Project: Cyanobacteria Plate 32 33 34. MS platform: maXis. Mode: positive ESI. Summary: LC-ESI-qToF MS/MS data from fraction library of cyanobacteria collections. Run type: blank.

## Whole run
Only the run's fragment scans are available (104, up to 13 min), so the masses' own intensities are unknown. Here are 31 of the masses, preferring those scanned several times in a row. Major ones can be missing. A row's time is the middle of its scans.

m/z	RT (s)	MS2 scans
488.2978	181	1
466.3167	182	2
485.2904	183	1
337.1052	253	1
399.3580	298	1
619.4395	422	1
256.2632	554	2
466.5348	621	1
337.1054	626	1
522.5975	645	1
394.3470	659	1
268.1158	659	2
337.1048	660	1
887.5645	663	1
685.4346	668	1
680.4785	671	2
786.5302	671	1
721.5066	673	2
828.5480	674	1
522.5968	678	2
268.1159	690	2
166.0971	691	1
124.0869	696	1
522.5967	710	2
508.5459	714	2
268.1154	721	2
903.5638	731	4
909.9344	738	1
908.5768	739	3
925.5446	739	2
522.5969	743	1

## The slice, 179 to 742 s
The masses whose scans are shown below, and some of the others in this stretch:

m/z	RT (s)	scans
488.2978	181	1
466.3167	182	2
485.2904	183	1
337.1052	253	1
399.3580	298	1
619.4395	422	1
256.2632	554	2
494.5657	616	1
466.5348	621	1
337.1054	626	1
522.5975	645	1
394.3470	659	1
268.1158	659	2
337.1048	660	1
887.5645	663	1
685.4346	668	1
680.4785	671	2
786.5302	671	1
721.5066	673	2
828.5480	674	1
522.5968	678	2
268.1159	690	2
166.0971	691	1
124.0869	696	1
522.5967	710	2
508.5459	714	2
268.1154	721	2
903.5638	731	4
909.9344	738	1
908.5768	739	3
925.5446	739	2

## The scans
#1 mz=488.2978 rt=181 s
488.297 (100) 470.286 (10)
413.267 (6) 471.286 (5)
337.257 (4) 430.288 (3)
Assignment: Ion C26H43NNaO6+, likely [M+Na]+ of C26H43NO6; structure open. Confidence 0.88.
Ranked candidates for C26H43NO6 [M+Na]+: CC(CCC(=O)NCC(=O)O)C1CCC2C3CC(O)C4CC(O)CCC4(C)C3CC(O)C12C, p=0.26; glycohyocholic acid, CC(CCC(=O)NCC(=O)O)C1CCC2C3C(O)C(O)C4CC(O)CCC4(C)C3CCC12C, p=0.08; CC(CCC(=O)NCC(=O)O)C1CCC2C3(O)CCC4CC(O)CCC4(C)C3CC(O)C12C, p=0.06; CC(CCC(=O)NCC(=O)O)C1CCC2C3CC(O)C4(O)CC(O)CCC4(C)C3CCC12C, p=0.04; other, p=0.56
Annotated peaks: 488.297 = C26H43NNaO6+ (precursor); 470.286 = C26H41NNaO5+ (H2O lost); 337.257 = C17H37O6+ (C9H6NNa lost)

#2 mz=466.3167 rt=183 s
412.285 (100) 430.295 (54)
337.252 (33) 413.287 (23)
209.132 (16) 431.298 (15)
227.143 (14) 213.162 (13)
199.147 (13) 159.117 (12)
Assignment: Comes out with scan 1, and the two masses fit one molecule, C26H43NO6, as [M+Na]+ there and [M+H]+ here. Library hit: glycocholic acid; C26H43NO6; [M+H]+; CC12CCC(O)CC1CC(O)C1C2CC(O)C2(C)C(C(C)CCC(=O)NCC(=O)O)CCC12.
Annotated peaks: 430.295 = C26H40NO4+ (2 H2O lost); 412.285 = C26H38NO3+ (3 H2O lost); 337.252 = C24H33O+; 227.143 = C16H19O+; 213.162 = C16H21+; 209.132 = C16H17+; 159.117 = C12H15+

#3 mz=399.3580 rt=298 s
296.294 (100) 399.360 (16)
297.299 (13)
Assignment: Likely pendecamaine, CCCCCCCCCCCCCCCC(=O)NCCC[N+](C)(C)CC(=O)[O-] or a close isomer (C23H46N2O3, [M+H]+). Confidence 0.80.
Annotated peaks: 399.360 = C23H47N2O3+ (precursor); 296.294 = C19H38NO+ (C4H9NO2 lost)

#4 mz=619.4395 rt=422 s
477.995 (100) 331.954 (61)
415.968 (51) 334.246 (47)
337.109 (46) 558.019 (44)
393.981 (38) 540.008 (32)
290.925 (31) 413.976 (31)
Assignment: Ion formula C31H64NaO10+; adduct and structure open. Another ion of the same compound would help confirm this. Much of the strong signal is not assigned to this ion.

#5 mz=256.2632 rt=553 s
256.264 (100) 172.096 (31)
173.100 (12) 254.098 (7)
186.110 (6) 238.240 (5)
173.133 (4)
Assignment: Ion formula probably C16H34NO+.

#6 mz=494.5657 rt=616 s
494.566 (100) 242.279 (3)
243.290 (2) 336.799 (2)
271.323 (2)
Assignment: Ion formula probably C34H72N+.

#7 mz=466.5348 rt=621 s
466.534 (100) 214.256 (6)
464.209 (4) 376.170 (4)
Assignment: Ion formula probably C32H68N+.

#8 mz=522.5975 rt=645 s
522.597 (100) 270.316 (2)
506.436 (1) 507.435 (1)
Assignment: Ion formula C36H76N+; adduct and structure open.

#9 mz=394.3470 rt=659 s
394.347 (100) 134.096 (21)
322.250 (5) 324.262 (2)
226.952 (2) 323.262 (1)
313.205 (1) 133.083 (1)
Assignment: Likely DODPA, CC(C)(C)CC(C)(C)c1ccc(Nc2ccc(C(C)(C)CC(C)(C)C)cc2)cc1 (C28H43N, [M+H]+). This scan alone may not settle the call. Confidence 0.75.
Ranked candidates for C28H43N [M+H]+: DODPA, CC(C)(C)CC(C)(C)c1ccc(Nc2ccc(C(C)(C)CC(C)(C)C)cc2)cc1, p=0.75; CCC(C)CC(C)(C)c1ccc(Nc2ccc(C(C)(C)CC(C)(C)C)cc2)cc1, p=0.04; other, p=0.21
Annotated peaks: 394.347 = C28H44N+ (precursor); 134.096 = C9H12N+

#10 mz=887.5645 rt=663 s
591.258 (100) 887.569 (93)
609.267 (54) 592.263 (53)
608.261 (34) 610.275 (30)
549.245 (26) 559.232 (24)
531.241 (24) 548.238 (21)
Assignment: Ion formula probably C55H75N4O6+. This scan alone may not settle the call. Confidence 0.74.
Ranked candidates for C55H74N4O6 [M+H]+: Bacteriochlorophyll B, CC=C1c2cc3[nH]c4c(c3C)C(=O)C(C(=O)OC)c4c3nc(cc4[nH]c(cc(n2)C1C)c(C(C)=O)c4C)C(C)C3CCC(=O)OCC=C(C)CCCC(C)CCCC(C)CCCC(C)C, p=0.13; other, p=0.87
Annotated peaks: 887.569 = C55H75N4O6+ (precursor); 610.275 = C35H38N4O6+•; 609.267 = C35H37N4O6+; 608.261 = C35H36N4O6+•; 591.258 = C35H35N4O5+; 559.232 = C34H31N4O4+; 548.238 = C33H32N4O4+•; 531.241 = C33H31N4O3+

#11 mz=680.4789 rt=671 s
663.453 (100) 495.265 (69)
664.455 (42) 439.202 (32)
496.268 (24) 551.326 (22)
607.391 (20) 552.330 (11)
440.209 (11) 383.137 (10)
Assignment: Likely Tris(2,4-di-tert-butylphenyl)phosphate, CC(C)(C)c1ccc(OP(=O)(Oc2ccc(C(C)(C)C)cc2C(C)(C)C)Oc2ccc(C(C)(C)C)cc2C(C)(C)C)c(C(C)(C)C)c1 (C42H63O4P, [M+NH4]+). Confidence 0.84.
Ranked candidates for C42H63O4P [M+NH4]+: Tris(2,4-di-tert-butylphenyl)phosphate, CC(C)(C)c1ccc(OP(=O)(Oc2ccc(C(C)(C)C)cc2C(C)(C)C)Oc2ccc(C(C)(C)C)cc2C(C)(C)C)c(C(C)(C)C)c1, p=0.84; other, p=0.16
Annotated peaks: 663.453 = C42H64O4P+ (NH3 lost); 607.391 = C38H56O4P+ (C4H11N lost); 551.326 = C34H48O4P+ (C8H19N lost); 495.265 = C30H40O4P+ (C12H27N lost); 440.209 = C26H33O4P+•; 439.202 = C26H32O4P+

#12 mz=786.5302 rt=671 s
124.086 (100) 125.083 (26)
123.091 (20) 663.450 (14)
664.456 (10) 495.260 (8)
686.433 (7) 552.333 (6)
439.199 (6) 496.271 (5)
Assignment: By mass alone: 124.086 C6H10N3+, 123.091 C7H11N2+.

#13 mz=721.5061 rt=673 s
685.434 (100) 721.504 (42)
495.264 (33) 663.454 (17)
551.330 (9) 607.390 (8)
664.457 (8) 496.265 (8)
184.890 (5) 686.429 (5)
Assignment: Ion formula probably C44H70N2O4P+. Another ion of the same compound would help confirm this. Much of the strong signal is not assigned to this ion.

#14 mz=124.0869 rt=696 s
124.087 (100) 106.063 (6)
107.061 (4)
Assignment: Ion formula probably C6H10N3+. This scan alone may not settle the call.

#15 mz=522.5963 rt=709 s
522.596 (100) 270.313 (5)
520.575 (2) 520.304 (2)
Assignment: Ion formula C36H76N+; adduct and structure open. This scan alone may not settle the call.

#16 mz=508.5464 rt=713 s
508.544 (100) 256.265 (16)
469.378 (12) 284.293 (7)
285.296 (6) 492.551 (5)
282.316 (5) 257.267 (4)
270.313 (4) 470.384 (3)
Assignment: Ion C34H70NO+, likely [M+H]+ of C34H69NO; structure open.

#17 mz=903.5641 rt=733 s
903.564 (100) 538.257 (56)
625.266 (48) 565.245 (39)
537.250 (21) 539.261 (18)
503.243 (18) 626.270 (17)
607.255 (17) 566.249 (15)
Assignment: Ion formula probably C55H75N4O7+. This scan alone may not settle the call. Confidence 0.76.
Ranked candidates for C55H74N4O7 [M+H]+: C=Cc1c(C)c2cc3nc(c4c5nc(cc6[nH]c(cc1[nH]2)c(C)c6CC)C(C)=C5C(=O)OC4(O)C(=O)OC)C(CCC(=O)OCC=C(C)CCCC(C)CCCC(C)CCCC(C)C)C3C, p=0.16; other, p=0.84
Annotated peaks: 903.564 = C55H75N4O7+ (precursor); 625.266 = C35H37N4O7+; 607.255 = C35H35N4O6+; 565.245 = C33H33N4O5+; 537.250 = C32H33N4O4+

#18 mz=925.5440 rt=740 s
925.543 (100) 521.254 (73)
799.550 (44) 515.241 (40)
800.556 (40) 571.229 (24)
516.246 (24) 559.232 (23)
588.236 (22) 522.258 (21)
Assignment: [M+Na]+ of C55H74N4O7; a weak lead is C=Cc1c(C)c2cc3nc(c4c5nc(cc6[nH]c(cc1[nH]2)c(C)c6CC)C(C)=C5C(=O)OC4(O)C(=O)OC)C(CCC(=O)OCC=C(C)CCCC(C)CCCC(C)CCCC(C)C)C3C or something close to it. Confidence 0.69.
Annotated peaks: 925.543 = C55H74N4NaO7+ (precursor); 571.229 = C33H32N4NaO4+

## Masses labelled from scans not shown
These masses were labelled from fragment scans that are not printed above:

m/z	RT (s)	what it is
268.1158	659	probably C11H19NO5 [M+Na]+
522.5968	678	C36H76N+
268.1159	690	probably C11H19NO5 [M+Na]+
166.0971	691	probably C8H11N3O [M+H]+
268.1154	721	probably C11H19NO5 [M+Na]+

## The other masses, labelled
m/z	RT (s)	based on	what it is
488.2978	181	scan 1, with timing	probably [M+Na]+ of the molecule that gives 466.3167 (putatively glycocholic acid)
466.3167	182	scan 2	putatively glycocholic acid, C26H43NO6 [M+H]+
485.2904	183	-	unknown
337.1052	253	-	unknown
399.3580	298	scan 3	likely pendecamaine or an isomer, C23H46N2O3 [M+H]+, usually a lab contaminant
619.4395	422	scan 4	probably C31H64NaO10+ (the spectrum may be mixed)
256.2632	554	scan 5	tentatively C16H34NO+
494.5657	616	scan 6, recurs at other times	tentatively C34H72N+ (perhaps background, or a peak's tail)
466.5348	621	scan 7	tentatively C32H68N+
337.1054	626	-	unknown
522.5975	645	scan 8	probably C36H76N+
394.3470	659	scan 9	likely DODPA, C28H43N [M+H]+, usually a lab contaminant
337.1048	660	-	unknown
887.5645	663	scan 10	tentatively C55H75N4O6+
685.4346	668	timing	probably [M+Na]+ of the molecule that gives 680.4785 (likely Tris(2,4-di-tert-butylphenyl)phosphate), usually a lab contaminant
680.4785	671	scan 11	likely Tris(2,4-di-tert-butylphenyl)phosphate, C42H63O4P [M+NH4]+, usually a lab contaminant
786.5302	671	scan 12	unknown
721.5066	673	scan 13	tentatively C44H70N2O4P+ (the spectrum may be mixed)
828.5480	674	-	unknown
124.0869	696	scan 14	tentatively C6H10N3+
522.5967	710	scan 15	probably C36H76N+
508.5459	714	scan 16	probably C34H69NO [M+H]+
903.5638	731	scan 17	tentatively C55H75N4O7+
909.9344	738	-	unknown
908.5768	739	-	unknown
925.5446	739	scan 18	tentatively C=Cc1c(C)c2cc3nc(c4c5nc(cc6[nH]c(cc1[nH]2)c(C)c6CC)C(C)=C5C(=O)OC4(O)C(=O)OC)C(CCC(=O)OCC=C(C)CCCC(C)CCCC(C)CCCC(C)C)C3C or an isomer, C55H74N4O7 [M+Na]+

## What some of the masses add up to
- At 182 s, 2 masses probably come from one molecule, putatively glycocholic acid (C26H43NO6): 466.3167 [M+H]+ and 488.2978 [M+Na]+.
- At 671 s, 2 masses probably come from one molecule, likely Tris(2,4-di-tert-butylphenyl)phosphate (C42H63O4P), usually a lab contaminant: 680.4785 [M+NH4]+ and 685.4346 [M+Na]+.